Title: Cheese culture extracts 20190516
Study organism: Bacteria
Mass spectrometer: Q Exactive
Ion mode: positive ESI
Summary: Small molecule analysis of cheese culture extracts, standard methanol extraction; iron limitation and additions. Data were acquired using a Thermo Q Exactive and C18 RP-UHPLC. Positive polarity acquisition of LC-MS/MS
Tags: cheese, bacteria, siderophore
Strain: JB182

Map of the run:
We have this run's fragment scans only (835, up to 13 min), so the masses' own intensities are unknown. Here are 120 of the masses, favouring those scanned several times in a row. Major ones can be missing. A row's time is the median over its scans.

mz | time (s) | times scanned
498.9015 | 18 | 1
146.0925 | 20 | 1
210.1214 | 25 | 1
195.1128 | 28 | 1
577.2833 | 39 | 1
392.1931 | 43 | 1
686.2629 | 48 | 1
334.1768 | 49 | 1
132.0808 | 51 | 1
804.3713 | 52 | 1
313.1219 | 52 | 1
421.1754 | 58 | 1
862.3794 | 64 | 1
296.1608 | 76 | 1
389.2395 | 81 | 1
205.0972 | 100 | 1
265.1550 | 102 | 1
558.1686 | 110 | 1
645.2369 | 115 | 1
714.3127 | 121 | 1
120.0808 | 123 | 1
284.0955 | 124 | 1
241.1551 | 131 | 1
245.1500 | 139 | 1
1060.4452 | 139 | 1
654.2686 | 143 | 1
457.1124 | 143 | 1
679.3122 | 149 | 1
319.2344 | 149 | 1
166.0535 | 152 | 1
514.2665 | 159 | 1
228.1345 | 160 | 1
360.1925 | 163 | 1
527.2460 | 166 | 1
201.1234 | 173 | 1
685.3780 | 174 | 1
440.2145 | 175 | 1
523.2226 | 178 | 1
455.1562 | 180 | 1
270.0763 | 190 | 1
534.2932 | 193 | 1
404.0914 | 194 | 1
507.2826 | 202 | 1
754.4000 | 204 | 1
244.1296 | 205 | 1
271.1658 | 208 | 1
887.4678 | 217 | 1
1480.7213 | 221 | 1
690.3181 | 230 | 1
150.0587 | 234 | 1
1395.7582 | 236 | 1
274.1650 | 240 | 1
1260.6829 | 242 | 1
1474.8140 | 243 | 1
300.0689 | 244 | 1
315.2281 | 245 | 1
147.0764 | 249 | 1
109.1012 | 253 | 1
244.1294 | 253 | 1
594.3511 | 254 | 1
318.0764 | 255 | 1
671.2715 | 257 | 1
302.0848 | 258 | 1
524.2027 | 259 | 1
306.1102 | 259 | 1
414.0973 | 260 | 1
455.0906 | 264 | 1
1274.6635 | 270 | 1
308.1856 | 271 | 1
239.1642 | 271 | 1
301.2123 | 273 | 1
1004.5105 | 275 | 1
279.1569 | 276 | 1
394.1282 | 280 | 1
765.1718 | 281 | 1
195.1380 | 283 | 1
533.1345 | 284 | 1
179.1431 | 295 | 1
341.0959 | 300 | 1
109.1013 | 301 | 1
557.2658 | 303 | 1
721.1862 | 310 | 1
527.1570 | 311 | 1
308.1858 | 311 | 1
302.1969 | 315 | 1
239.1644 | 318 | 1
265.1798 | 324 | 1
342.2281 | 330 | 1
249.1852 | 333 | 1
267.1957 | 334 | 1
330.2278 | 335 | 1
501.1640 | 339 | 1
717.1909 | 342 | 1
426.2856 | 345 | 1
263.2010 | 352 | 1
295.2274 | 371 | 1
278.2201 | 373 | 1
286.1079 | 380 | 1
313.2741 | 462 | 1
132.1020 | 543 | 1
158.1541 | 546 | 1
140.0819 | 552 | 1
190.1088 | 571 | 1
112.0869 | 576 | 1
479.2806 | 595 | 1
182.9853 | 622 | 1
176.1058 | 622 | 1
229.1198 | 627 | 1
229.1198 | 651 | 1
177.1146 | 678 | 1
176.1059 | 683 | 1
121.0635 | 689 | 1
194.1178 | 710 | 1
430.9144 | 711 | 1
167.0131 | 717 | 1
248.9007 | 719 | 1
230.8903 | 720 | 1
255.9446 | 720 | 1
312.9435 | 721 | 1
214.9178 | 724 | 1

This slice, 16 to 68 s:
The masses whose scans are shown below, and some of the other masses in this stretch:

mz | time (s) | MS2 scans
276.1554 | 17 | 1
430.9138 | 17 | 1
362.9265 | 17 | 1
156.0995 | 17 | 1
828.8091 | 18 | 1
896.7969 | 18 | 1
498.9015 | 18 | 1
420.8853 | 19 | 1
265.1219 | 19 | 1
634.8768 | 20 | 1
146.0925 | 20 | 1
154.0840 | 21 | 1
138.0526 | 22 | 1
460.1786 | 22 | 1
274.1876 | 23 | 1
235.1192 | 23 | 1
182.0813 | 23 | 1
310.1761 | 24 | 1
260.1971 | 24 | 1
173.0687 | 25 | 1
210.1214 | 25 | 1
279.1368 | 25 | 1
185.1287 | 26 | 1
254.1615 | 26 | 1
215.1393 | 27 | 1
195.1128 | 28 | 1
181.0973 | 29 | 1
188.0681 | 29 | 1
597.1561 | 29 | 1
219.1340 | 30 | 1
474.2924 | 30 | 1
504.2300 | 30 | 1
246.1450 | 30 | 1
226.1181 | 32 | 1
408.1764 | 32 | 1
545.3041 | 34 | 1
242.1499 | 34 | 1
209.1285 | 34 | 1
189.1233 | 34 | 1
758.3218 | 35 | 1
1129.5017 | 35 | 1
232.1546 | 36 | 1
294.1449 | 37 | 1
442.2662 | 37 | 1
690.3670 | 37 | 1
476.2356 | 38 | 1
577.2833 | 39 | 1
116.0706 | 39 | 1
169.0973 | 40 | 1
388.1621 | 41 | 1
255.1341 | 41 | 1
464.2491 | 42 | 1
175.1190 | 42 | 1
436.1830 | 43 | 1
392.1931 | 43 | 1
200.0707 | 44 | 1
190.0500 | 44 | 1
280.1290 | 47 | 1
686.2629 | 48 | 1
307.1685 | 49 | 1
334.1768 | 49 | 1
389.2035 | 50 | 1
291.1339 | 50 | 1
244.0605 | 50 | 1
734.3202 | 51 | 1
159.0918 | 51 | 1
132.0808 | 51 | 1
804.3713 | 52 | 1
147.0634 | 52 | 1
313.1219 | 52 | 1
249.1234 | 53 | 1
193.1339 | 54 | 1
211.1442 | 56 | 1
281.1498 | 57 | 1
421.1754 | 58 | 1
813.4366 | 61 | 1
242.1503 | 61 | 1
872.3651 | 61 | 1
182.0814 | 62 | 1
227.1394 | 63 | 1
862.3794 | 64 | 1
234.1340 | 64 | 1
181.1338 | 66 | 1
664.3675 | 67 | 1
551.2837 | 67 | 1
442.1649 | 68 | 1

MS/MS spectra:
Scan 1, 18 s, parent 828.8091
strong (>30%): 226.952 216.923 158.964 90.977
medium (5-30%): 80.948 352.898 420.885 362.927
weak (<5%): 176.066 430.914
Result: Likely salt cluster ion: C11H11O22ClNa13+. Confidence 0.81.

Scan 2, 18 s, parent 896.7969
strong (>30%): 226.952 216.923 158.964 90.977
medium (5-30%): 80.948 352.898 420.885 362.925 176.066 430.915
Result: Likely salt cluster ion: C12H12O24ClNa14+. Confidence 0.86.

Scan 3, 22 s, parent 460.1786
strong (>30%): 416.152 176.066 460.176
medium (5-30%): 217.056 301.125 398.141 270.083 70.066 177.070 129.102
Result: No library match. No formula scored well. Low-mass fragments fit 129.102 C6H13N2O+, 70.066 C4H8N+.

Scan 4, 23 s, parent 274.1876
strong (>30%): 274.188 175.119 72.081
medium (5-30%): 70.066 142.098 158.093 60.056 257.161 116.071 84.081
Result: C11H24N5O3+; most likely C11H23N5O3 as [M+H]+. No structure assigned. Confidence 0.96. Class: Carboxylic acids and derivatives.
Peaks:
- m/z 70.066 C4H8N+
- m/z 72.081 C4H10N+
- m/z 84.081 C5H10N+
- m/z 116.071 C5H10NO2+
- m/z 142.098 C6H12N3O+
- m/z 158.093 C6H12N3O2+
- m/z 175.119 C6H15N4O2+
- m/z 257.161 C11H21N4O3+
- m/z 274.188 C11H24N5O3+ (precursor)
Chance of each structure for C11H23N5O3 [M+H]+:
- 6% Arg-Val, CC(C)C(NC(=O)C(N)CCCNC(=N)N)C(=O)O
- 4% Valylarginine, CC(C)C(N)C(=O)NC(CCCNC(=N)N)C(=O)O
- 90% none of these

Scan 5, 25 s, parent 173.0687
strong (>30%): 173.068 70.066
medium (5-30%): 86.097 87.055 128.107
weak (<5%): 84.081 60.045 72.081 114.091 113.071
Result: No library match. No formula scored well. Low-mass fragments fit 87.055 C3H7N2O+, 70.066 C4H8N+. Often a marker: 70.066 (proline immonium); isomers are possible.

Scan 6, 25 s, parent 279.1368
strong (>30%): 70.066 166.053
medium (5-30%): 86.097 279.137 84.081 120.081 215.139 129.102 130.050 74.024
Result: C11H23N2O4S+; most likely C11H22N2O4S as [M+H]+. No structure assigned. Confidence 0.96. Class: Carboxylic acids and derivatives.
Peaks:
- m/z 70.066 C4H8N+
- m/z 74.024 C2H4NO2+
- m/z 84.081 C5H10N+
- m/z 86.097 C5H12N+
- m/z 120.081 C8H10N+
- m/z 129.102 C6H13N2O+
- m/z 130.050 C5H8NO3+
- m/z 166.053 C5H12NO3S+
- m/z 215.139 C10H19N2O3+
- m/z 279.137 C11H23N2O4S+ (precursor)
Chance of each structure for C11H22N2O4S [M+H]+:
- 32% Ile-Met(O), CCC(C)C(N)C(=O)NC(CC[S+](C)[O-])C(=O)O
- 9% CC(C)CC(N)C(=O)NC(CCS(C)=O)C(=O)O
- 59% none of these

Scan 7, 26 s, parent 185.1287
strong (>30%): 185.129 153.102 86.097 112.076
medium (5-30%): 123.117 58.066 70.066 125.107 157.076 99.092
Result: Ion formula C9H17N2O2+; adduct and structure open. Confidence 0.99.
Peaks:
- m/z 58.066 C3H8N+
- m/z 70.066 C4H8N+
- m/z 86.097 C5H12N+
- m/z 99.092 C5H11N2+
- m/z 112.076 C6H10NO+
- m/z 125.107 C7H13N2+
- m/z 153.102 C8H13N2O+
- m/z 185.129 C9H17N2O2+ (precursor)

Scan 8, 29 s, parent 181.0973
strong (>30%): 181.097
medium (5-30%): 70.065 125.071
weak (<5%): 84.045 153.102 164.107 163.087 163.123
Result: Ion formula C9H13N2O2+; adduct and structure open. Possibly formed in the source. Confidence 1.00.
Peaks:
- m/z 70.065 C4H8N+
- m/z 84.045 C4H6NO+
- m/z 125.071 C6H9N2O+
- m/z 153.102 C8H13N2O+
- m/z 163.087 C9H11N2O+
- m/z 181.097 C9H13N2O2+ (precursor)

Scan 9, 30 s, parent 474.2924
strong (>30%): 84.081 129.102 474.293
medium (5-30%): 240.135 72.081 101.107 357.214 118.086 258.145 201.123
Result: C21H40N5O7+; most likely C21H39N5O7 as [M+H]+. No structure assigned. Confidence 0.98.
Peaks:
- m/z 72.081 C4H10N+
- m/z 84.081 C5H10N+
- m/z 101.107 C5H13N2+
- m/z 118.086 C5H12NO2+
- m/z 129.102 C6H13N2O+
- m/z 201.123 C9H17N2O3+
- m/z 240.135 C11H18N3O3+
- m/z 258.145 C11H20N3O4+
- m/z 357.214 C16H29N4O5+
- m/z 474.293 C21H40N5O7+ (precursor)
Chance of each structure for C21H39N5O7 [M+H]+:
- 19% CC(C)C(NC(=O)C(NC(=O)C(CCC(=O)O)NC(=O)C(N)CCCCN)C(C)C)C(=O)O (in silico)
- 81% none of these

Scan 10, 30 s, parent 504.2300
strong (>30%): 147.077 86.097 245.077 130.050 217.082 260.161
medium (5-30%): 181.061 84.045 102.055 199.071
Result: C20H34N5O10+; most likely C20H33N5O10 as [M+H]+. No structure assigned. Confidence 1.00.
Peaks:
- m/z 84.045 C4H6NO+
- m/z 86.097 C5H12N+
- m/z 102.055 C4H8NO2+
- m/z 130.050 C5H8NO3+
- m/z 147.077 C5H11N2O3+
- m/z 181.061 C8H9N2O3+
- m/z 199.071 C8H11N2O4+
- m/z 217.082 C8H13N2O5+
- m/z 245.077 C9H13N2O6+
- m/z 260.161 C11H22N3O4+
Chance of each structure for C20H33N5O10 [M+H]+:
- 11% CC(C)CC(NC(=O)C(CCC(=O)O)NC(=O)C(N)CC(=O)O)C(=O)NC(CCC(N)=O)C(=O)O (in silico)
- 3% CCC(C)C(NC(=O)C(CCC(=O)O)NC(=O)C(N)CC(=O)O)C(=O)NC(CCC(N)=O)C(=O)O (in silico)
- 86% none of these

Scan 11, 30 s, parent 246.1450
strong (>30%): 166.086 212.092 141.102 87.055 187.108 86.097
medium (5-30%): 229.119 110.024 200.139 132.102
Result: C10H20N3O4+; most likely C10H19N3O4 as [M+H]+. No structure assigned. Confidence 0.99. Class: Carboxylic acids and derivatives.
Peaks:
- m/z 86.097 C5H12N+
- m/z 87.055 C3H7N2O+
- m/z 110.024 C5H4NO2+
- m/z 132.102 C6H14NO2+
- m/z 141.102 C7H13N2O+
- m/z 166.086 C9H12NO2+
- m/z 187.108 C8H15N2O3+
- m/z 200.139 C9H18N3O2+
- m/z 229.119 C10H17N2O4+
Chance of each structure for C10H19N3O4 [M+H]+:
- 18% Asparaginyl-Isoleucine, CCC(C)C(NC(=O)C(N)CC(N)=O)C(=O)O
- 4% Asn-Leu, CC(C)CC(NC(=O)C(N)CC(N)=O)C(=O)O
- 78% none of these

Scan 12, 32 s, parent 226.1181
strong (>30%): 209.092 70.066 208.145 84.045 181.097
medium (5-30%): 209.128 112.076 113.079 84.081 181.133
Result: Ion formula probably C10H16N3O3+. Confidence 0.56.
Peaks:
- m/z 70.066 C4H8N+
- m/z 84.045 C4H6NO+
- m/z 84.081 C5H10N+
- m/z 112.076 C6H10NO+
- m/z 181.097 C9H13N2O2+
- m/z 209.092 C10H13N2O3+
Chance of each structure for C10H15N3O3 [M+H]+:
- 11% NC(=O)C1CCCN1C(=O)C1CCC(=O)N1
- 89% none of these

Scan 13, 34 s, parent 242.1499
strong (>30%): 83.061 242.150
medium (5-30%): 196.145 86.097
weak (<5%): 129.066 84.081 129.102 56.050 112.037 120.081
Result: Ion formula C11H20N3O3+; adduct and structure open. Confidence 0.99. Class: Carboxylic acids and derivatives.
Peaks:
- m/z 83.061 C4H7N2+
- m/z 86.097 C5H12N+
- m/z 196.145 C10H18N3O+
- m/z 242.150 C11H20N3O3+ (precursor)

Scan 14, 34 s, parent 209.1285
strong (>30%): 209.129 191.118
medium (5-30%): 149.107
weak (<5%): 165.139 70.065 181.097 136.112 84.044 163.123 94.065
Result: Ion formula C11H17N2O2+; adduct and structure open. Confidence 0.99.
Peaks:
- m/z 70.065 C4H8N+
- m/z 149.107 C9H13N2+
- m/z 165.139 C10H17N2+
- m/z 181.097 C9H13N2O2+
- m/z 191.118 C11H15N2O+
- m/z 209.129 C11H17N2O2+ (precursor)

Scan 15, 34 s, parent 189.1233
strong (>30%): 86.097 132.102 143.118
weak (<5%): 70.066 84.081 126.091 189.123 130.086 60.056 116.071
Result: Level 3: related to the [M+H]+ ion of Gly-Val, CC(C)C(NC(=O)CN)C(=O)O, with +CH2 (+14.0157 Da). So [M+H]+ of C8H16N2O3. Suggests one more CH2 (methylated form or homolog).
Peaks:
- m/z 70.066 C4H8N+
- m/z 84.081 C5H10N+
- m/z 86.097 C5H12N+
- m/z 116.071 C5H10NO2+
- m/z 130.086 C6H12NO2+
- m/z 132.102 C6H14NO2+
- m/z 143.118 C7H15N2O+
- m/z 189.123 C8H17N2O3+ (precursor)

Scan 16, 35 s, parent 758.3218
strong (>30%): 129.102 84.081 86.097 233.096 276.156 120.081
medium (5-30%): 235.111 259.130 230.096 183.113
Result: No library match. No formula scored well. Low-mass fragments fit 129.102 C6H13N2O+, 120.081 C8H10N+, 86.097 C5H12N+, 84.081 C5H10N+. Often a marker: 120.081 (phenylalanine immonium), 86.097 (leucine or isoleucine immonium), 84.081 (lysine or pipecolate immonium); isomers are possible.

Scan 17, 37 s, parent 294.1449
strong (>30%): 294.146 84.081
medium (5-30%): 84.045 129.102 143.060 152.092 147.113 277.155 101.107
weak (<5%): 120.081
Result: Best formula C14H19N3O4 as [M+H]+; not identified further.
Peaks:
- m/z 84.045 C4H6NO+
- m/z 84.081 C5H10N+
- m/z 101.107 C5H13N2+
- m/z 120.081 C8H10N+
- m/z 129.102 C6H13N2O+
- m/z 143.060 C9H7N2+
- m/z 147.113 C6H15N2O2+
- m/z 152.092 C5H14NO4+
- m/z 294.146 C14H20N3O4+ (precursor)

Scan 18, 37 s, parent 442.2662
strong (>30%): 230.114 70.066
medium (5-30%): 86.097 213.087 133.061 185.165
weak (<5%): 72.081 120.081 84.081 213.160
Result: C20H36N5O6+; most likely C20H35N5O6 as [M+H]+. No structure assigned. Confidence 1.00.
Peaks:
- m/z 70.066 C4H8N+
- m/z 72.081 C4H10N+
- m/z 86.097 C5H12N+
- m/z 133.061 C4H9N2O3+
- m/z 185.165 C10H21N2O+
- m/z 213.087 C9H13N2O4+
- m/z 230.114 C9H16N3O4+
Chance of each structure for C20H35N5O6 [M+H]+:
- 7% CC(C)CC(N)C(=O)NC(C(=O)N1CCCC1C(=O)NC(CC(N)=O)C(=O)O)C(C)C (in silico)
- 4% CCC(C)C(N)C(=O)NC(C(=O)N1CCCC1C(=O)NC(CC(N)=O)C(=O)O)C(C)C (in silico)
- 89% none of these

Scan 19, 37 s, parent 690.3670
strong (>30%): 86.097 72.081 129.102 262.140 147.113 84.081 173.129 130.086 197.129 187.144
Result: C29H52N7O12+; most likely C29H51N7O12 as [M+H]+. No structure assigned. Confidence 0.92.
Peaks:
- m/z 72.081 C4H10N+
- m/z 84.081 C5H10N+
- m/z 86.097 C5H12N+
- m/z 129.102 C6H13N2O+
- m/z 130.086 C6H12NO2+
- m/z 147.113 C6H15N2O2+
- m/z 173.129 C8H17N2O2+
- m/z 187.144 C9H19N2O2+
- m/z 197.129 C10H17N2O2+
- m/z 262.140 C10H20N3O5+

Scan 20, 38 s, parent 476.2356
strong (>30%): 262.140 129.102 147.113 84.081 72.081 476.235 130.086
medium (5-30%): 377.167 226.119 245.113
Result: C19H34N5O9+; most likely C19H33N5O9 as [M+H]+. No structure assigned. Confidence 1.00. Class: Polypeptides.
Peaks:
- m/z 72.081 C4H10N+
- m/z 84.081 C5H10N+
- m/z 129.102 C6H13N2O+
- m/z 130.086 C6H12NO2+
- m/z 147.113 C6H15N2O2+
- m/z 226.119 C10H16N3O3+
- m/z 245.113 C10H17N2O5+
- m/z 262.140 C10H20N3O5+
- m/z 377.167 C14H25N4O8+
- m/z 476.235 C19H34N5O9+ (precursor)
Chance of each structure for C19H33N5O9 [M+H]+:
- 19% CC(C)C(N)C(=O)NC(CC(=O)O)C(=O)NC(CC(=O)O)C(=O)NC(CCCCN)C(=O)O (in silico)
- 81% none of these

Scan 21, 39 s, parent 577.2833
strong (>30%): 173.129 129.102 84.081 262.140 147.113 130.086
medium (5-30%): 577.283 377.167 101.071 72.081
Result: C23H41N6O11+; most likely C23H40N6O11 as [M+H]+. No structure assigned. Confidence 0.99. Class: Carboxylic acids and derivatives.
Peaks:
- m/z 72.081 C4H10N+
- m/z 84.081 C5H10N+
- m/z 101.071 C4H9N2O+
- m/z 129.102 C6H13N2O+
- m/z 130.086 C6H12NO2+
- m/z 147.113 C6H15N2O2+
- m/z 173.129 C8H17N2O2+
- m/z 262.140 C10H20N3O5+
- m/z 377.167 C14H25N4O8+
- m/z 577.283 C23H41N6O11+ (precursor)
Chance of each structure for C23H40N6O11 [M+H]+:
- 13% CC(C)C(NC(=O)C(N)C(C)O)C(=O)NC(CC(=O)O)C(=O)NC(CC(=O)O)C(=O)NC(CCCCN)C(=O)O (in silico)
- 87% none of these

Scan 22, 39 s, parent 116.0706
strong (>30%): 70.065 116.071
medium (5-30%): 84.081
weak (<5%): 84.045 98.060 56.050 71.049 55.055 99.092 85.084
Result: Ion formula C5H10NO2+; adduct and structure open. Possibly formed in the source. Confidence 1.00.
Peaks:
- m/z 70.065 C4H8N+
- m/z 84.045 C4H6NO+
- m/z 116.071 C5H10NO2+ (precursor)

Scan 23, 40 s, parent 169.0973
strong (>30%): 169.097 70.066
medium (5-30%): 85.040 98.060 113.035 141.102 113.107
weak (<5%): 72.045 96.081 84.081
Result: C8H13N2O2+; most likely C8H12N2O2 as [M+H]+. No structure assigned. Confidence 0.83.
Peaks:
- m/z 70.066 C4H8N+
- m/z 72.045 C3H6NO+
- m/z 84.081 C5H10N+
- m/z 85.040 C3H5N2O+
- m/z 96.081 C6H10N+
- m/z 98.060 C5H8NO+
- m/z 113.035 C4H5N2O2+
- m/z 113.107 C6H13N2+
- m/z 141.102 C7H13N2O+
- m/z 169.097 C8H13N2O2+ (precursor)
Chance of each structure for C8H12N2O2 [M+H]+:
- 35% Cyclo(-Ala-Pro), CC1N=C(O)C2CCCN2C1=O
- 65% none of these

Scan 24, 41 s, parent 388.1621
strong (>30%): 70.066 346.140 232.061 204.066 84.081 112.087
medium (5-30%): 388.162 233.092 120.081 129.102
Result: Ion formula probably C18H22N5O5+. Another ion of the same compound would help confirm this. Confidence 0.60.
Peaks:
- m/z 70.066 C4H8N+
- m/z 84.081 C5H10N+
- m/z 112.087 C5H10N3+
- m/z 120.081 C8H10N+
- m/z 129.102 C6H13N2O+
- m/z 204.066 C11H10NO3+
- m/z 232.061 C12H10NO4+
- m/z 233.092 C12H13N2O3+
- m/z 346.140 C17H20N3O5+
- m/z 388.162 C18H22N5O5+ (precursor)

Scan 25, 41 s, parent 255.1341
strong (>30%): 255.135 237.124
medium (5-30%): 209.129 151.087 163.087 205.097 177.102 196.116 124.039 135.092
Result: C12H19N2O4+; most likely C12H18N2O4 as [M+H]+. No structure assigned. Confidence 0.82.
Peaks:
- m/z 124.039 C6H6NO2+
- m/z 135.092 C8H11N2+
- m/z 151.087 C8H11N2O+
- m/z 163.087 C9H11N2O+
- m/z 177.102 C10H13N2O+
- m/z 205.097 C11H13N2O2+
- m/z 209.129 C11H17N2O2+
- m/z 237.124 C12H17N2O3+
- m/z 255.135 C12H19N2O4+ (precursor)

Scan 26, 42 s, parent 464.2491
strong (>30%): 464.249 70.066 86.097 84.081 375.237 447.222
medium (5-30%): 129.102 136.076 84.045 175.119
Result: C20H35N5NaO6+; most likely C20H35N5O6 as [M+Na]+. No structure assigned. Confidence 0.94.
Peaks:
- m/z 70.066 C4H8N+
- m/z 84.045 C4H6NO+
- m/z 84.081 C5H10N+
- m/z 86.097 C5H12N+
- m/z 129.102 C6H13N2O+
- m/z 136.076 C8H10NO+
- m/z 175.119 C6H15N4O2+
- m/z 375.237 C18H32N4NaO3+
- m/z 447.222 C20H32N4NaO6+
- m/z 464.249 C20H35N5NaO6+ (precursor)

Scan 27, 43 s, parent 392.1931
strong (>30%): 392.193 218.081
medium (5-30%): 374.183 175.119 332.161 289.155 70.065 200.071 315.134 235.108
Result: C18H26N5O5+; most likely C18H25N5O5 as [M+H]+. No structure assigned. Confidence 0.80. Class: Carboxylic acids and derivatives.
Peaks:
- m/z 70.065 C4H8N+
- m/z 175.119 C6H15N4O2+
- m/z 200.071 C12H10NO2+
- m/z 218.081 C12H12NO3+
- m/z 235.108 C12H15N2O3+
- m/z 289.155 C16H21N2O3+
- m/z 315.134 C17H19N2O4+
- m/z 332.161 C17H22N3O4+
- m/z 374.183 C18H24N5O4+
- m/z 392.193 C18H26N5O5+ (precursor)

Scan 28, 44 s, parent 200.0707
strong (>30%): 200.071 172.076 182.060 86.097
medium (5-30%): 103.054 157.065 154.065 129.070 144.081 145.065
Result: Ion formula C12H10NO2+; adduct and structure open. Possibly formed in the source. Confidence 0.99.
Peaks:
- m/z 103.054 C8H7+
- m/z 129.070 C10H9+
- m/z 144.081 C10H10N+
- m/z 145.065 C10H9O+
- m/z 154.065 C11H8N+
- m/z 157.065 C11H9O+
- m/z 172.076 C11H10NO+
- m/z 182.060 C12H8NO+
- m/z 200.071 C12H10NO2+ (precursor)

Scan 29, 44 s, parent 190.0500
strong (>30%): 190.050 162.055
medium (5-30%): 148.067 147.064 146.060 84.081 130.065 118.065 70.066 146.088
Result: C10H8NO3+; most likely C10H7NO3 as [M+H]+. No structure assigned. Confidence 0.97.
Peaks:
- m/z 118.065 C8H8N+
- m/z 146.060 C9H8NO+
- m/z 162.055 C9H8NO2+
- m/z 190.050 C10H8NO3+ (precursor)

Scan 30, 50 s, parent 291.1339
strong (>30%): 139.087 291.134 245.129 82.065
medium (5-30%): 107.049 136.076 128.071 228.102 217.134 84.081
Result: Ion formula probably C15H19N2O4+. Confidence 0.56.
Peaks:
- m/z 82.065 C5H8N+
- m/z 84.081 C5H10N+
- m/z 107.049 C7H7O+
- m/z 128.071 C6H10NO2+
- m/z 136.076 C8H10NO+
- m/z 139.087 C7H11N2O+
- m/z 217.134 C13H17N2O+
- m/z 228.102 C14H14NO2+
- m/z 245.129 C14H17N2O2+
- m/z 291.134 C15H19N2O4+ (precursor)
Chance of each structure for C15H18N2O4 [M+H]+:
- 15% O=C(NC(Cc1ccc(O)cc1)C(=O)O)C1=NCCCC1 (in silico)
- 85% none of these

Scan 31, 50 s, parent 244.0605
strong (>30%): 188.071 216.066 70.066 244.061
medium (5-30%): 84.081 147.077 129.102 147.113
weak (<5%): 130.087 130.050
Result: Ion formula probably C13H10NO4+. Confidence 0.76.
Peaks:
- m/z 188.071 C11H10NO2+
- m/z 216.066 C12H10NO3+
- m/z 244.061 C13H10NO4+ (precursor)

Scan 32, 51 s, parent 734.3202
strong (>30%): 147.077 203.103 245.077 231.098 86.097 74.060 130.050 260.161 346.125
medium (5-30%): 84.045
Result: C29H48N7O15+; most likely C29H47N7O15 as [M+H]+. No structure assigned. Confidence 0.98.
Peaks:
- m/z 74.060 C3H8NO+
- m/z 84.045 C4H6NO+
- m/z 86.097 C5H12N+
- m/z 130.050 C5H8NO3+
- m/z 147.077 C5H11N2O3+
- m/z 203.103 C8H15N2O4+
- m/z 231.098 C9H15N2O5+
- m/z 245.077 C9H13N2O6+
- m/z 260.161 C11H22N3O4+
- m/z 346.125 C13H20N3O8+

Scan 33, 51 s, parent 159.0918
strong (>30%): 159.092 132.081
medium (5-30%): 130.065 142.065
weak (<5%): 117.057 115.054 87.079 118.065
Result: C10H11N2+; most likely C10H10N2 as [M+H]+. No structure assigned. Confidence 0.81.
Peaks:
- m/z 130.065 C9H8N+
- m/z 132.081 C9H10N+
- m/z 142.065 C10H8N+
- m/z 159.092 C10H11N2+ (precursor)
Chance of each structure for C10H10N2 [M+H]+:
- 13% 1,2,3,4-tetrahydropyrrolo[2,3-b]indole, c1ccc2c3c([nH]c2c1)NCC3
- 87% none of these

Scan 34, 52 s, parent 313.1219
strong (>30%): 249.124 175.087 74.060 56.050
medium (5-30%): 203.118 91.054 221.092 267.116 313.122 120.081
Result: C14H21N2O4S+; most likely C14H20N2O4S as [M+H]+. No structure assigned. Confidence 0.99. Class: Carboxylic acids and derivatives.
Peaks:
- m/z 56.050 C3H6N+
- m/z 74.060 C3H8NO+
- m/z 91.054 C7H7+
- m/z 120.081 C8H10N+
- m/z 175.087 C10H11N2O+
- m/z 203.118 C12H15N2O+
- m/z 221.092 C11H13N2O3+
- m/z 249.124 C13H17N2O3+
- m/z 267.116 C13H19N2O2S+
- m/z 313.122 C14H21N2O4S+ (precursor)
Chance of each structure for C14H20N2O4S [M+H]+:
- 22% CS(=O)CCC(N)C(=O)NC(Cc1ccccc1)C(=O)O (in silico)
- 78% none of these

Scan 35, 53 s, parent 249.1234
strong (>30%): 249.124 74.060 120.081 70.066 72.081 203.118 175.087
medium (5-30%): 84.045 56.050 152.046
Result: Ion formula C13H17N2O3+; adduct and structure open. Confidence 0.99. Class: Carboxylic acids and derivatives.
Peaks:
- m/z 56.050 C3H6N+
- m/z 70.066 C4H8N+
- m/z 72.081 C4H10N+
- m/z 74.060 C3H8NO+
- m/z 84.045 C4H6NO+
- m/z 120.081 C8H10N+
- m/z 175.087 C10H11N2O+
- m/z 203.118 C12H15N2O+
- m/z 249.124 C13H17N2O3+ (precursor)

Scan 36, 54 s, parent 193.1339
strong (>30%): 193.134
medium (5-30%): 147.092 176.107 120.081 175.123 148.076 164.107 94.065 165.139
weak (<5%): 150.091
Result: Ion formula C11H17N2O+; adduct and structure open. Confidence 0.98.
Peaks:
- m/z 94.065 C6H8N+
- m/z 120.081 C8H10N+
- m/z 147.092 C9H11N2+
- m/z 148.076 C9H10NO+
- m/z 150.091 C9H12NO+
- m/z 164.107 C10H14NO+
- m/z 165.139 C10H17N2+
- m/z 175.123 C11H15N2+
- m/z 176.107 C11H14NO+
- m/z 193.134 C11H17N2O+ (precursor)

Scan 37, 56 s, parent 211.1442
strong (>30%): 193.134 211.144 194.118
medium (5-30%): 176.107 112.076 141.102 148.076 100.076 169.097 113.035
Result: C11H19N2O2+; most likely C11H18N2O2 as [M+H]+. No structure assigned. Confidence 0.95.
Peaks:
- m/z 100.076 C5H10NO+
- m/z 112.076 C6H10NO+
- m/z 113.035 C4H5N2O2+
- m/z 141.102 C7H13N2O+
- m/z 148.076 C9H10NO+
- m/z 169.097 C8H13N2O2+
- m/z 176.107 C11H14NO+
- m/z 193.134 C11H17N2O+
- m/z 194.118 C11H16NO2+
- m/z 211.144 C11H19N2O2+ (precursor)

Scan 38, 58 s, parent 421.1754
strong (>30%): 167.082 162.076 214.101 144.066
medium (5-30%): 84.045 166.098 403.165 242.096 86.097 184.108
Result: C16H29N4O7S+; most likely C16H28N4O7S as [M+H]+. No structure assigned. Confidence 0.97.
Peaks:
- m/z 84.045 C4H6NO+
- m/z 86.097 C5H12N+
- m/z 144.066 C6H10NO3+
- m/z 162.076 C6H12NO4+
- m/z 166.098 C8H12N3O+
- m/z 167.082 C8H11N2O2+
- m/z 184.108 C8H14N3O2+
- m/z 214.101 C9H16N3OS+
- m/z 242.096 C10H16N3O2S+
- m/z 403.165 C16H27N4O6S+
Chance of each structure for C16H28N4O7S [M+H]+:
- 19% COC(=O)C(CCC(=O)O)NC(=O)C(CCSC)NC(=O)C(N)CCC(N)=O (in silico)
- 81% none of these

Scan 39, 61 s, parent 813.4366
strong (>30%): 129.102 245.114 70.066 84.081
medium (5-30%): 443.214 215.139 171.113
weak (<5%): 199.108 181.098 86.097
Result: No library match. No formula scored well. Low-mass fragments fit 171.113 C8H15N2O2+, 129.102 C6H13N2O+, 84.081 C5H10N+, 70.066 C4H8N+. Often a marker: 84.081 (lysine or pipecolate immonium), 70.066 (proline immonium); isomers are possible.

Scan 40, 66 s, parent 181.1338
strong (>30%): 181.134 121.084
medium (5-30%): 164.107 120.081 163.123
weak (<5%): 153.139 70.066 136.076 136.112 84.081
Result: Ion formula probably C10H17N2O+. Confidence 0.79.
Peaks:
- m/z 70.066 C4H8N+
- m/z 84.081 C5H10N+
- m/z 120.081 C8H10N+
- m/z 136.076 C8H10NO+
- m/z 136.112 C9H14N+
- m/z 153.139 C9H17N2+
- m/z 163.123 C10H15N2+
- m/z 164.107 C10H14NO+
- m/z 181.134 C10H17N2O+ (precursor)

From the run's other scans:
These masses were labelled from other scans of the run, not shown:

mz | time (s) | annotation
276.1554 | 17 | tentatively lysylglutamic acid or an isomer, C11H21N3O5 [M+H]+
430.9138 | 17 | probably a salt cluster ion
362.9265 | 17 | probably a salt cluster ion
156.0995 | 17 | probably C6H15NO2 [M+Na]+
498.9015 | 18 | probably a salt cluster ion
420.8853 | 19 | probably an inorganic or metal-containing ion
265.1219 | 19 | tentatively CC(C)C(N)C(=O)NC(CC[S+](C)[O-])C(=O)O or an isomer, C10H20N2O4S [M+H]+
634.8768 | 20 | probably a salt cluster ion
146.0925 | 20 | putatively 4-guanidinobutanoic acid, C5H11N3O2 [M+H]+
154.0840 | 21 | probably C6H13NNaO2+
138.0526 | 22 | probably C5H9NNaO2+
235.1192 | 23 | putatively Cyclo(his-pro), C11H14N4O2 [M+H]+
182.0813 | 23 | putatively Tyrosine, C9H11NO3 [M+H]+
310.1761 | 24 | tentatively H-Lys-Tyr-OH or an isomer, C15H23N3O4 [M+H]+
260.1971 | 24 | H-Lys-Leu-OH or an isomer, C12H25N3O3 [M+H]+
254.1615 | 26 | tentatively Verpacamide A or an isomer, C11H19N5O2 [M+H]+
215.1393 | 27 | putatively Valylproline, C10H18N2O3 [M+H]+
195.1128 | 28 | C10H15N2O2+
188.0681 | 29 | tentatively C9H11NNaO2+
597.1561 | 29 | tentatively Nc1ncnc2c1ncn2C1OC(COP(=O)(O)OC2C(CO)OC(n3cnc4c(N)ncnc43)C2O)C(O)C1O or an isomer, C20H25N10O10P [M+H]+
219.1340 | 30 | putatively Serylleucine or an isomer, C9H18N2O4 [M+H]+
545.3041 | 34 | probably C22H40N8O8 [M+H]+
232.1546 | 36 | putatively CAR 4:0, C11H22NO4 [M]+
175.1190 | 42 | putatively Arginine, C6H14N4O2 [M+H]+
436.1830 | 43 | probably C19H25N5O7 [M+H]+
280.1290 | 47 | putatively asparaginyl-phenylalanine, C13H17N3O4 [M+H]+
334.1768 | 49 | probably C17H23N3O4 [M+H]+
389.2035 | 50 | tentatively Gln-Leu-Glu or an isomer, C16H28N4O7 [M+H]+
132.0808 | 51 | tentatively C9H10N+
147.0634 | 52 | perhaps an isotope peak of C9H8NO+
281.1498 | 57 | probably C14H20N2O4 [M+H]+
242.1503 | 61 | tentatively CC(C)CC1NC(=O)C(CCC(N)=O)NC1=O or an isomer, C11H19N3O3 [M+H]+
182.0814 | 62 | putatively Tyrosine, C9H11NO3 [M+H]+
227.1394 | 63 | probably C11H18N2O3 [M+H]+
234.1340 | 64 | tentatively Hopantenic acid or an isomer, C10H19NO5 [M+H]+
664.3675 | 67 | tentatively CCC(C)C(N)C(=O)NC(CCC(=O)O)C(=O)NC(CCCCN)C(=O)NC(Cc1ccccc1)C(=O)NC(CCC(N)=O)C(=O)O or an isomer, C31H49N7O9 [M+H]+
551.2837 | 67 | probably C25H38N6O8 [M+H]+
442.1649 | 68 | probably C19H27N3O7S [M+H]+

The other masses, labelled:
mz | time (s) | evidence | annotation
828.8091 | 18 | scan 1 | probably a salt cluster ion
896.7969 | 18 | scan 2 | probably a salt cluster ion
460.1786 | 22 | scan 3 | unknown
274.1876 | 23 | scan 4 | probably C11H23N5O3 [M+H]+
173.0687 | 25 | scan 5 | unknown
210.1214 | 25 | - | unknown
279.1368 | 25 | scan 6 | probably C11H22N2O4S [M+H]+
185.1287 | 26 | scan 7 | C9H17N2O2+
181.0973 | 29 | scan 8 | C9H13N2O2+
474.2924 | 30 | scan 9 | probably C21H39N5O7 [M+H]+
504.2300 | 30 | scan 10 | probably C20H33N5O10 [M+H]+
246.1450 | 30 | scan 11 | probably C10H19N3O4 [M+H]+
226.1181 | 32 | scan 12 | tentatively C10H16N3O3+
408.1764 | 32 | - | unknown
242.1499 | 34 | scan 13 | C11H20N3O3+
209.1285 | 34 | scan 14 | C11H17N2O2+
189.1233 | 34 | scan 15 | probably C8H16N2O3 [M+H]+
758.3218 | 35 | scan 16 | unknown
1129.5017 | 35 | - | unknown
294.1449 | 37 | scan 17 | probably C14H19N3O4 [M+H]+
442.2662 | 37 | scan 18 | probably C20H35N5O6 [M+H]+
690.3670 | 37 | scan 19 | probably C29H51N7O12 [M+H]+
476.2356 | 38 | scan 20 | probably C19H33N5O9 [M+H]+
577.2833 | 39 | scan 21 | probably C23H40N6O11 [M+H]+
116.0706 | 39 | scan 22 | C5H10NO2+
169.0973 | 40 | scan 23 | probably C8H12N2O2 [M+H]+
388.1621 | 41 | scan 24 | tentatively C18H22N5O5+
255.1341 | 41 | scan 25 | probably C12H18N2O4 [M+H]+
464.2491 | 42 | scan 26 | probably C20H35N5O6 [M+Na]+
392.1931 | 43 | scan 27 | probably C18H25N5O5 [M+H]+
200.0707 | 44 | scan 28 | C12H10NO2+
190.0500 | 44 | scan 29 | probably C10H7NO3 [M+H]+
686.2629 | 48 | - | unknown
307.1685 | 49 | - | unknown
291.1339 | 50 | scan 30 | tentatively C15H19N2O4+
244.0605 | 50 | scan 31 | tentatively C13H10NO4+
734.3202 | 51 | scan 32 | probably C29H47N7O15 [M+H]+
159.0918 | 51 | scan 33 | probably C10H10N2 [M+H]+
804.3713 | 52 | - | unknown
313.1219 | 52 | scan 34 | probably C14H20N2O4S [M+H]+
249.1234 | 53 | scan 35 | C13H17N2O3+
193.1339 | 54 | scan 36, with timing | probably [M+H-H2O]+ of the molecule that gives 211.1442 (C11H18N2O2)
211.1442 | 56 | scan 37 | probably C11H18N2O2 [M+H]+
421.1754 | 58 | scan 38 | probably C16H28N4O7S [M+H]+
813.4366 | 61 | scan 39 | unknown
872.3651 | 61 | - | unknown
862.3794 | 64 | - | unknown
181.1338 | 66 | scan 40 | tentatively C10H17N2O+

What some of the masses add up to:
- At 56 s, 2 masses probably come from one molecule, C11H18N2O2: 211.1442 [M+H]+ and 193.1339 [M+H-H2O]+.